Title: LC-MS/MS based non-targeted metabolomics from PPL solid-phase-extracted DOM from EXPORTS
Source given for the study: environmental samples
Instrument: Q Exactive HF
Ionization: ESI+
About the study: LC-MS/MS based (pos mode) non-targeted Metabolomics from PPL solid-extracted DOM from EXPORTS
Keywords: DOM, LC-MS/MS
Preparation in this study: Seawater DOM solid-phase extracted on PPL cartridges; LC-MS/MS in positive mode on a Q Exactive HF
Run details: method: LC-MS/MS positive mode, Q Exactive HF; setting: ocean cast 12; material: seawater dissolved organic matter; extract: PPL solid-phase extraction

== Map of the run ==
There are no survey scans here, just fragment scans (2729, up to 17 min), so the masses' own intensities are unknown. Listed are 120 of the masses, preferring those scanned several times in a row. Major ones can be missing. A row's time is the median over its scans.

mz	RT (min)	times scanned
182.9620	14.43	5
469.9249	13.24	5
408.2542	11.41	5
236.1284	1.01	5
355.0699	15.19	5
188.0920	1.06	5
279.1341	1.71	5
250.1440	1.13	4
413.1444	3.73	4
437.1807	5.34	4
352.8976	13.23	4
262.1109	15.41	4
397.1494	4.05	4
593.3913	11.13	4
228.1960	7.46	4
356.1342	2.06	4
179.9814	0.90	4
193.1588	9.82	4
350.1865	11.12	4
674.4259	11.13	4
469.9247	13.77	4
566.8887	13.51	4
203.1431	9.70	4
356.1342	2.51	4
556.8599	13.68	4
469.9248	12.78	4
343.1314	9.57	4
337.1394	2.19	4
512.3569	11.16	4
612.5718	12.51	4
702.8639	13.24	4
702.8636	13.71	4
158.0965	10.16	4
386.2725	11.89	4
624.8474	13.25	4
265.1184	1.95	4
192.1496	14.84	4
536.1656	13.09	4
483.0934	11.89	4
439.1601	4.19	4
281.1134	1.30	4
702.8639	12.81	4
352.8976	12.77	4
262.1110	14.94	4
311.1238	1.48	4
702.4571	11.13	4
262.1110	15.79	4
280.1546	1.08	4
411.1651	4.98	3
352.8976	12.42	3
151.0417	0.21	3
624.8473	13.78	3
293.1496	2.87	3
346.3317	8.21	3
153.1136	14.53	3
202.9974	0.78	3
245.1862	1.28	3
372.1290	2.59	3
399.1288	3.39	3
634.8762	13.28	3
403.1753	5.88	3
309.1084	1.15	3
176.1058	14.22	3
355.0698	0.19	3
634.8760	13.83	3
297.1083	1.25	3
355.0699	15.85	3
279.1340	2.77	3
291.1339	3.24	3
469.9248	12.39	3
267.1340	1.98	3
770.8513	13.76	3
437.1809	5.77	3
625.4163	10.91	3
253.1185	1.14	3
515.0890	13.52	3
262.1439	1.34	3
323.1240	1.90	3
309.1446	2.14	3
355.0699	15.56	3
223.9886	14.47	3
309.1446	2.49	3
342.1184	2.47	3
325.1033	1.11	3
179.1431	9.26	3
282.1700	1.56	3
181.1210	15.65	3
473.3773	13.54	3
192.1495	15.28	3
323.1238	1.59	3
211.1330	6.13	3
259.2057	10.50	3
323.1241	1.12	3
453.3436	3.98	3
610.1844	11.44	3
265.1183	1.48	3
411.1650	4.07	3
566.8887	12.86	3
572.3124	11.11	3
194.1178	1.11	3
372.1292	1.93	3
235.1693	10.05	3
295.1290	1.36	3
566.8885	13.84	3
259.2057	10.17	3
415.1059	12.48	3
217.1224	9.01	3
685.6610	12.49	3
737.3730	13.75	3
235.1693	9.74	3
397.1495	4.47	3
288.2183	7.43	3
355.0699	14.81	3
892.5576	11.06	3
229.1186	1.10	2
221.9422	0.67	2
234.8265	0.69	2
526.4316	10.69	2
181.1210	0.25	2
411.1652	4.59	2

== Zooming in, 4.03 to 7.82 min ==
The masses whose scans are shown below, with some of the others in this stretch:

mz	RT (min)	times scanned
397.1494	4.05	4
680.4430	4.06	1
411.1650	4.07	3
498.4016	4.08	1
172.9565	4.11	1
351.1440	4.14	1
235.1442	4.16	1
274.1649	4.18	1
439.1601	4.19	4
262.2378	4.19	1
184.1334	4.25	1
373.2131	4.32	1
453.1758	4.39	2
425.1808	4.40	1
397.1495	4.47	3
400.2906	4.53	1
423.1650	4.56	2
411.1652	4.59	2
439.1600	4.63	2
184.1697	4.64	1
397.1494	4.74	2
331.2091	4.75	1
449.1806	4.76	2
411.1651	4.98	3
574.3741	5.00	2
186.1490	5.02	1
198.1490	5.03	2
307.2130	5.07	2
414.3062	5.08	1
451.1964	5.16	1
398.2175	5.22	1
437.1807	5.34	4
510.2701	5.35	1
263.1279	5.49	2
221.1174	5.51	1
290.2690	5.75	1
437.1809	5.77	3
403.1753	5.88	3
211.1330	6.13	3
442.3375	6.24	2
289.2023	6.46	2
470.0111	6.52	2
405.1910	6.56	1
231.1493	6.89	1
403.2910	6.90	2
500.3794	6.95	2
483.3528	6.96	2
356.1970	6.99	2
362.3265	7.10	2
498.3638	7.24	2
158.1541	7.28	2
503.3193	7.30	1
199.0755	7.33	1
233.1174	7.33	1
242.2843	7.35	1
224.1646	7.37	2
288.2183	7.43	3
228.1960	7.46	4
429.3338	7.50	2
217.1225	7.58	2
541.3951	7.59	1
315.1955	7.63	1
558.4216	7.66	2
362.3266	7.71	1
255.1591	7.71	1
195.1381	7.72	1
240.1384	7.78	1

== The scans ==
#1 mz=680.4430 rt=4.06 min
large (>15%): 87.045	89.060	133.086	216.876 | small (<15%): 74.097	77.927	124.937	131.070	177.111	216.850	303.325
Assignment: Tentatively OCCOCCOCCOCCOCCOCCOCCCCOCCOCCOCCOCCOCCOCCOCCO or a related isomer (C30H62O15, [M+NH4]+). Estimated probability 0.51.
Peaks: m/z 87.045 C4H7O2+; m/z 89.060 C4H9O2+; m/z 131.070 C6H11O3+; m/z 133.086 C6H13O3+

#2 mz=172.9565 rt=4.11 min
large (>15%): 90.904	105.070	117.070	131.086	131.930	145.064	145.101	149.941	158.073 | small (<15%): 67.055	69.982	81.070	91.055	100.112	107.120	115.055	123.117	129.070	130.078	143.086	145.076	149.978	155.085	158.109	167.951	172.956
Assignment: Reads as inorganic or metal-containing ion. Estimated probability 0.80.

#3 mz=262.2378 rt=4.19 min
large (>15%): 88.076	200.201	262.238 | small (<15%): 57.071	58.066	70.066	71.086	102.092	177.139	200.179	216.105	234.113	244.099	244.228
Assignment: [M+H]+ of C14H31NO3; best candidate, uncertain: 2-[2-(2-hydroxyethoxy)ethyl-octylamino]ethanol, CCCCCCCCN(CCO)CCOCCO. Estimated probability 0.69. Class: Organonitrogen compounds.
Candidates for C14H31NO3 [M+H]+, with the chance of each: 2-[2-(2-hydroxyethoxy)ethyl-octylamino]ethanol, CCCCCCCCN(CCO)CCOCCO: 0.69; none of these: 0.31
Peaks: m/z 57.071 C4H9+; m/z 58.066 C3H8N+; m/z 70.066 C4H8N+; m/z 71.086 C5H11+; m/z 88.076 C4H10NO+; m/z 102.092 C5H12NO+; m/z 200.201 C12H26NO+; m/z 244.228 C14H30NO2+; m/z 262.238 precursor

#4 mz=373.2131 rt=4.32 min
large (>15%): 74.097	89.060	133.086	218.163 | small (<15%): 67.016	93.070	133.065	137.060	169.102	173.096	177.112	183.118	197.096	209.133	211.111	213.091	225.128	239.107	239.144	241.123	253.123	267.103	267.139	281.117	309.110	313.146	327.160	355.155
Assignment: By mass alone: 169.102 C13H13+, 133.086 C6H13O3+, 93.070 C7H9+, 89.060 C4H9O2+, 74.097 C4H12N+.

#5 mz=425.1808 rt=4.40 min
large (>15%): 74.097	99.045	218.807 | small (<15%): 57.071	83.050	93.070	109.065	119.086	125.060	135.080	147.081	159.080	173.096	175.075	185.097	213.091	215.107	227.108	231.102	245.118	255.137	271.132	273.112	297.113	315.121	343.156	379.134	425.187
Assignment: Best ion formula, uncertain: C21H29O9+. Estimated probability 0.59.
Peaks: m/z 57.071 C4H9+; m/z 83.050 C5H7O+; m/z 93.070 C7H9+; m/z 99.045 C5H7O2+; m/z 109.065 C7H9O+; m/z 119.086 C9H11+; m/z 125.060 C7H9O2+; m/z 135.080 C9H11O+; m/z 147.081 C10H11O+; m/z 159.080 C11H11O+; m/z 173.096 C12H13O+; m/z 185.097 C13H13O+; m/z 213.091 C14H13O2+; m/z 215.107 C14H15O2+; m/z 227.108 C15H15O2+; m/z 231.102 C14H15O3+; m/z 245.118 C15H17O3+; m/z 297.113 C18H17O4+; m/z 343.156 C20H23O5+; m/z 425.187 precursor

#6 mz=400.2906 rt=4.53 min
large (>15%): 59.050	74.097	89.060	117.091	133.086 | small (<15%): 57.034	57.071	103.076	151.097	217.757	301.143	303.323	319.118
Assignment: Best ion formula, uncertain: C18H42NO8+. Estimated probability 0.76.
Peaks: m/z 57.071 C4H9+; m/z 59.050 C3H7O+; m/z 89.060 C4H9O2+; m/z 103.076 C5H11O2+; m/z 117.091 C6H13O2+; m/z 133.086 C6H13O3+

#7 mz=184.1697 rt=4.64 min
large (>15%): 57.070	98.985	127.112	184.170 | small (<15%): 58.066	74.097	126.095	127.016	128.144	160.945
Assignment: [M+H]+ of C11H21NO; best candidate, uncertain: N-cyclopropyloctanamide, CCCCCCCC(=O)NC1CC1. Estimated probability 0.60.
Candidates for C11H21NO [M+H]+, with the chance of each: N-cyclopropyloctanamide, CCCCCCCC(=O)NC1CC1: 0.60; none of these: 0.40
Peaks: m/z 57.070 C4H9+; m/z 58.066 C3H8N+; m/z 74.097 C4H12N+; m/z 127.112 C8H15O+; m/z 128.144 C8H18N+; m/z 184.170 precursor

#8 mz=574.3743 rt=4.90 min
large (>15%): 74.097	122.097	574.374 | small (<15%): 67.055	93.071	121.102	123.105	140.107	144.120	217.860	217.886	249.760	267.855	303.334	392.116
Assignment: By mass alone: 140.107 C8H14NO+, 122.097 C8H12N+, 121.102 C9H13+, 93.071 C7H9+, 74.097 C4H12N+. Candidate ion formulas, none certain: C33H52NO7+, score 0.50.

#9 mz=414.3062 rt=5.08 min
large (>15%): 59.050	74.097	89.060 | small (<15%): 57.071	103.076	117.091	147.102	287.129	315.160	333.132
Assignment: Best ion formula, uncertain: C19H44NO8+. Estimated probability 0.85.
Peaks: m/z 57.071 C4H9+; m/z 59.050 C3H7O+; m/z 89.060 C4H9O2+; m/z 103.076 C5H11O2+; m/z 117.091 C6H13O2+

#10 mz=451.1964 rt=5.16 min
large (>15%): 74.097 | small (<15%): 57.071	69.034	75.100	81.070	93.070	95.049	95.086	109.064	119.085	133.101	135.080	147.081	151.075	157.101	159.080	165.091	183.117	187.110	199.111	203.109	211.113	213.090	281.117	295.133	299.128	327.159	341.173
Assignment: Best ion formula, uncertain: C23H31O9+. Another ion of the same compound would help confirm this. Much of the strong signal is not assigned to this ion.

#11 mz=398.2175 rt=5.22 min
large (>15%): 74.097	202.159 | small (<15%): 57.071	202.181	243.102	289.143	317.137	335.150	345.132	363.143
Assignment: Candidate ion formulas, none certain: C20H32NO7+, score 0.73. If C20H32NO7+: fragment formulas: 202.159 C14H20N+, 57.071 C4H9+.

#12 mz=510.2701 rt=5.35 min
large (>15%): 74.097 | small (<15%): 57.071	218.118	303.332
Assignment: By mass alone: 74.097 C4H12N+, 57.071 C4H9+.

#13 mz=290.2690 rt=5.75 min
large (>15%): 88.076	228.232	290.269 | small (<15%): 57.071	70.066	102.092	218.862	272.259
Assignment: Ion C16H36NO3+, likely [M+H]+ of C16H35NO3; structure open. Estimated probability 0.79.
Candidates for C16H35NO3 [M+H]+, with the chance of each: N,N-bis(2-hydroxyethyl)dodecan-1-amine oxide, CCCCCCCCCCCC[N+]([O-])(CCO)CCO: 0.23; 2-[decyl-[2-(2-hydroxyethoxy)ethyl]amino]ethanol, CCCCCCCCCCN(CCO)CCOCCO: 0.21; 1-[bis(2-hydroxyethyl)amino]dodecan-2-ol, CCCCCCCCCCC(O)CN(CCO)CCO: 0.05; none of these: 0.51
Peaks: m/z 57.071 C4H9+; m/z 70.066 C4H8N+; m/z 88.076 C4H10NO+; m/z 102.092 C5H12NO+; m/z 228.232 C14H30NO+; m/z 272.259 C16H34NO2+; m/z 290.269 precursor

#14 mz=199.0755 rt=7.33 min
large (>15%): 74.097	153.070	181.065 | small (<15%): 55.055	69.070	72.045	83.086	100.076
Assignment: Ion C13H11O2+, likely [M+H]+ of C13H10O2; structure open. Estimated probability 0.99.
Candidates for C13H10O2 [M+H]+, with the chance of each: Xanthydrol, OC1c2ccccc2Oc2ccccc21: 0.05; 4-phenylbenzoic-acid, O=C(O)c1ccc(-c2ccccc2)cc1: 0.04; 2-phenylbenzoic acid, O=C(O)c1ccccc1-c1ccccc1: 0.03; none of these: 0.88
Peaks: m/z 153.070 C12H9+; m/z 181.065 C13H9O+

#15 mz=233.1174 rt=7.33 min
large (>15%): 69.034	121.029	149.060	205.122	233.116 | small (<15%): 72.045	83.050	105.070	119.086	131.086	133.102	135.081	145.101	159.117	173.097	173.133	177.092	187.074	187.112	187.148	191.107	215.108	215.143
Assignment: Composition C14H17O3+; not identified further. Estimated probability 1.00.
Peaks: m/z 69.034 C4H5O+; m/z 83.050 C5H7O+; m/z 119.086 C9H11+; m/z 121.029 C7H5O2+; m/z 131.086 C10H11+; m/z 133.102 C10H13+; m/z 145.101 C11H13+; m/z 149.060 C9H9O2+; m/z 159.117 C12H15+; m/z 173.097 C12H13O+; m/z 177.092 C11H13O2+; m/z 187.112 C13H15O+; m/z 191.107 C12H15O2+; m/z 205.122 C13H17O2+; m/z 215.108 C14H15O2+; m/z 233.116 precursor

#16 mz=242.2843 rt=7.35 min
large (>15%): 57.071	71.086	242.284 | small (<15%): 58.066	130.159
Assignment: Composition C16H36N+; not identified further. Estimated probability 1.00. Class: Organonitrogen compounds.
Peaks: m/z 57.071 C4H9+; m/z 58.066 C3H8N+; m/z 71.086 C5H11+; m/z 130.159 C8H20N+; m/z 242.284 precursor

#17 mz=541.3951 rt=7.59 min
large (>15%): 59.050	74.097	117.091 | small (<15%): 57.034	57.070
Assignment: Likely PPG (9), CC(O)COC(C)COC(C)COC(C)COC(C)COC(C)COC(C)COC(C)COC(C)CO (C27H56O10, [M+H]+). Estimated probability 0.72.
Candidates for C27H56O10 [M+H]+, with the chance of each: PPG (9), CC(O)COC(C)COC(C)COC(C)COC(C)COC(C)COC(C)COC(C)COC(C)CO: 0.72; none of these: 0.28
Peaks: m/z 57.034 C3H5O+; m/z 57.070 C4H9+; m/z 59.050 C3H7O+; m/z 117.091 C6H13O2+

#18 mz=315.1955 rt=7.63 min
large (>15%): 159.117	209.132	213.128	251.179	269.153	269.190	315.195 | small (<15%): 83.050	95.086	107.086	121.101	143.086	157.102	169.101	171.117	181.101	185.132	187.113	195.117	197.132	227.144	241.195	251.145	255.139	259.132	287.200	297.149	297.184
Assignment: Composition C20H27O3+; not identified further. Estimated probability 1.00.
Peaks: m/z 83.050 C5H7O+; m/z 95.086 C7H11+; m/z 107.086 C8H11+; m/z 121.101 C9H13+; m/z 143.086 C11H11+; m/z 157.102 C12H13+; m/z 159.117 C12H15+; m/z 169.101 C13H13+; m/z 171.117 C13H15+; m/z 181.101 C14H13+; m/z 185.132 C14H17+; m/z 187.113 C13H15O+; m/z 195.117 C15H15+; m/z 213.128 C15H17O+; m/z 227.144 C16H19O+; m/z 241.195 C18H25+; m/z 255.139 C17H19O2+; m/z 269.190 C19H25O+; m/z 315.195 precursor

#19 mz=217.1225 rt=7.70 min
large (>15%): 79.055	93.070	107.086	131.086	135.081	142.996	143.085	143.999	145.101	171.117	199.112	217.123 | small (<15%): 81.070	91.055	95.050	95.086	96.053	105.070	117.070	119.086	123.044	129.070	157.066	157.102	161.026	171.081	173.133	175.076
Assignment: Composition C14H17O2+; not identified further. Estimated probability 1.00.
Peaks: m/z 79.055 C6H7+; m/z 81.070 C6H9+; m/z 91.055 C7H7+; m/z 93.070 C7H9+; m/z 95.050 C6H7O+; m/z 95.086 C7H11+; m/z 105.070 C8H9+; m/z 107.086 C8H11+; m/z 117.070 C9H9+; m/z 119.086 C9H11+; m/z 123.044 C7H7O2+; m/z 129.070 C10H9+; m/z 131.086 C10H11+; m/z 135.081 C9H11O+; m/z 143.085 C11H11+; m/z 145.101 C11H13+; m/z 157.066 C11H9O+; m/z 157.102 C12H13+; m/z 171.081 C12H11O+; m/z 171.117 C13H15+; m/z 173.133 C13H17+; m/z 175.076 C11H11O2+; m/z 199.112 C14H15O+; m/z 217.123 precursor

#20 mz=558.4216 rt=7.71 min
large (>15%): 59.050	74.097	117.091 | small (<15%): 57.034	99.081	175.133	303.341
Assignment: Comes out with scan 17, and the two masses fit one molecule, C27H56O10, as [M+H]+ there and [M+NH4]+ here. So this ion is probably C27H60NO10+.
Peaks: m/z 57.034 C3H5O+; m/z 59.050 C3H7O+; m/z 117.091 C6H13O2+; m/z 175.133 C9H19O3+

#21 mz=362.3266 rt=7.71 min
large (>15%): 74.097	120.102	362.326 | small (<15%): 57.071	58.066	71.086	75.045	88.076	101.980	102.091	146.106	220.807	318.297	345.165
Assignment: Composition C20H44NO4+; not identified further. Estimated probability 1.00.
Peaks: m/z 57.071 C4H9+; m/z 58.066 C3H8N+; m/z 71.086 C5H11+; m/z 74.097 C4H12N+; m/z 75.045 C3H7O2+; m/z 88.076 C4H10NO+; m/z 102.091 C5H12NO+; m/z 120.102 C5H14NO2+; m/z 362.326 precursor

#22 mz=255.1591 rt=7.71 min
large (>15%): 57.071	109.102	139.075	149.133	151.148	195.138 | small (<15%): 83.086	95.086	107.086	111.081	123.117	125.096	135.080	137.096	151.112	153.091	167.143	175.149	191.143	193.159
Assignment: Ion C14H23O4+, likely [M+H]+ of C14H22O4; structure open. Estimated probability 0.91.
Peaks: m/z 57.071 C4H9+; m/z 95.086 C7H11+; m/z 109.102 C8H13+; m/z 111.081 C7H11O+; m/z 125.096 C8H13O+; m/z 135.080 C9H11O+; m/z 137.096 C9H13O+; m/z 139.075 C8H11O2+; m/z 149.133 C11H17+; m/z 151.148 C11H19+; m/z 167.143 C11H19O+; m/z 191.143 C13H19O+; m/z 193.159 C13H21O+; m/z 195.138 C12H19O2+

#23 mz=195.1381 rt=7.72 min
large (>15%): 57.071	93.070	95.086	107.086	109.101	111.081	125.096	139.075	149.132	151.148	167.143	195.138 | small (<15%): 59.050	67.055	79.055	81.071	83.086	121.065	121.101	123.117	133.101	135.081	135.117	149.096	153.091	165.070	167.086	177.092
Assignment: Composition C12H19O2+; not identified further. Estimated probability 1.00.
Peaks: m/z 57.071 C4H9+; m/z 59.050 C3H7O+; m/z 67.055 C5H7+; m/z 79.055 C6H7+; m/z 81.071 C6H9+; m/z 83.086 C6H11+; m/z 93.070 C7H9+; m/z 95.086 C7H11+; m/z 107.086 C8H11+; m/z 109.101 C8H13+; m/z 111.081 C7H11O+; m/z 121.065 C8H9O+; m/z 121.101 C9H13+; m/z 123.117 C9H15+; m/z 125.096 C8H13O+; m/z 133.101 C10H13+; m/z 135.081 C9H11O+; m/z 135.117 C10H15+; m/z 139.075 C8H11O2+; m/z 149.096 C10H13O+; m/z 149.132 C11H17+; m/z 151.148 C11H19+; m/z 153.091 C9H13O2+; m/z 167.143 C11H19O+; m/z 195.138 precursor

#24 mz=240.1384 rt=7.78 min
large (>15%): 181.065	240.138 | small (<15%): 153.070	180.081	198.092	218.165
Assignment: Composition C16H18NO+; not identified further. Estimated probability 0.99.
Peaks: m/z 181.065 C13H9O+; m/z 198.092 C13H12NO+; m/z 240.138 precursor

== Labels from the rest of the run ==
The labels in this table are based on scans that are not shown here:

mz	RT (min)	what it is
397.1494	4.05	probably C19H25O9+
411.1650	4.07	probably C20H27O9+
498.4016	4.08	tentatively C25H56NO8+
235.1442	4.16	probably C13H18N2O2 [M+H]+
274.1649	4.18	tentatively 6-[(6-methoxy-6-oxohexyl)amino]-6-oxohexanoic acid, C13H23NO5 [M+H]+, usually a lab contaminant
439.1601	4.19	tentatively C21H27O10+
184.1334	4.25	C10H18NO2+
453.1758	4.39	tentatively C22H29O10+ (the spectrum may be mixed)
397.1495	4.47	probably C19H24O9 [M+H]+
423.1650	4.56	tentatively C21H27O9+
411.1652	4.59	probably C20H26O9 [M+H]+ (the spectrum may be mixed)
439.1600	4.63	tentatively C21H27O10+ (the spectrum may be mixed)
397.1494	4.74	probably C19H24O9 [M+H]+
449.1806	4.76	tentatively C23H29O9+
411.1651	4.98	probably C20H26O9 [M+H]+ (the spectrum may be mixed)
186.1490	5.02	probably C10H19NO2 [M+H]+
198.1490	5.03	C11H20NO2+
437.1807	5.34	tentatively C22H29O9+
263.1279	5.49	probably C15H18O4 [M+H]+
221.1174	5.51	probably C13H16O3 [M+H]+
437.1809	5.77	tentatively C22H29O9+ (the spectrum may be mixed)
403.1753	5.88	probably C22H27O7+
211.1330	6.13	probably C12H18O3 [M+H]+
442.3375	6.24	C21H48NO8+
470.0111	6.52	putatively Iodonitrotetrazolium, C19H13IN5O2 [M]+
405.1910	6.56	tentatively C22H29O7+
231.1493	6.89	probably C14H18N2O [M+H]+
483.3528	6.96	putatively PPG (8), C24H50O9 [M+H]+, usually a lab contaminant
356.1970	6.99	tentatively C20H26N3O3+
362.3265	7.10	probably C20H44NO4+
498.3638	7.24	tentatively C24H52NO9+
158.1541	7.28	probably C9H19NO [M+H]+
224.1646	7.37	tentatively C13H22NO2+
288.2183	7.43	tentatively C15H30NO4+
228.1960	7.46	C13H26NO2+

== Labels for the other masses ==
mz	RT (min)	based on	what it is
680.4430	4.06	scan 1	tentatively OCCOCCOCCOCCOCCOCCOCCCCOCCOCCOCCOCCOCCOCCOCCO or an isomer, C30H62O15 [M+NH4]+, usually a lab contaminant
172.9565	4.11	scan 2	probably an inorganic or metal-containing ion
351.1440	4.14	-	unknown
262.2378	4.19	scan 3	tentatively 2-[2-(2-hydroxyethoxy)ethyl-octylamino]ethanol, C14H31NO3 [M+H]+, usually a lab contaminant
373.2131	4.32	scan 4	unknown
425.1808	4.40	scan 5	tentatively C21H29O9+
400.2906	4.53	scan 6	tentatively C18H42NO8+
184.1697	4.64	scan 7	tentatively N-cyclopropyloctanamide, C11H21NO [M+H]+
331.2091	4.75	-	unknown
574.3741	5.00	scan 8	unknown
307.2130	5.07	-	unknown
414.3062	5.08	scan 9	tentatively C19H44NO8+
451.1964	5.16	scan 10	tentatively C23H31O9+ (the spectrum may be mixed)
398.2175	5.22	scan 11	unknown
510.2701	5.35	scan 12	unknown
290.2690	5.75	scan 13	probably C16H35NO3 [M+H]+
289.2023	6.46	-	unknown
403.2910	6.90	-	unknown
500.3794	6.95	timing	probably [M+NH4]+ of the molecule that gives 483.3528 (putatively PPG (8)), usually a lab contaminant
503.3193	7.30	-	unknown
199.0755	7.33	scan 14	probably C13H10O2 [M+H]+
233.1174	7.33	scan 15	C14H17O3+
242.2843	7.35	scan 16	C16H36N+
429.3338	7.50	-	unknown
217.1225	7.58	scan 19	C14H17O2+
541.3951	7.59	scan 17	likely PPG (9), C27H56O10 [M+H]+, usually a lab contaminant
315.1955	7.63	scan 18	C20H27O3+
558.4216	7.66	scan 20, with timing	probably [M+NH4]+ of the molecule that gives 541.3951 (likely PPG (9)), usually a lab contaminant
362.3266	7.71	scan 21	C20H44NO4+
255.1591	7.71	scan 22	probably C14H22O4 [M+H]+
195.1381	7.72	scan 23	C12H19O2+
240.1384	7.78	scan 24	C16H18NO+

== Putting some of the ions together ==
- At 6.96 min, 2 masses probably come from one molecule, putatively PPG (8) (C24H50O9), usually a lab contaminant: 483.3528 [M+H]+ and 500.3794 [M+NH4]+.
- At 7.59 min, 2 masses probably come from one molecule, likely PPG (9) (C27H56O10), usually a lab contaminant: 541.3951 [M+H]+ and 558.4216 [M+NH4]+.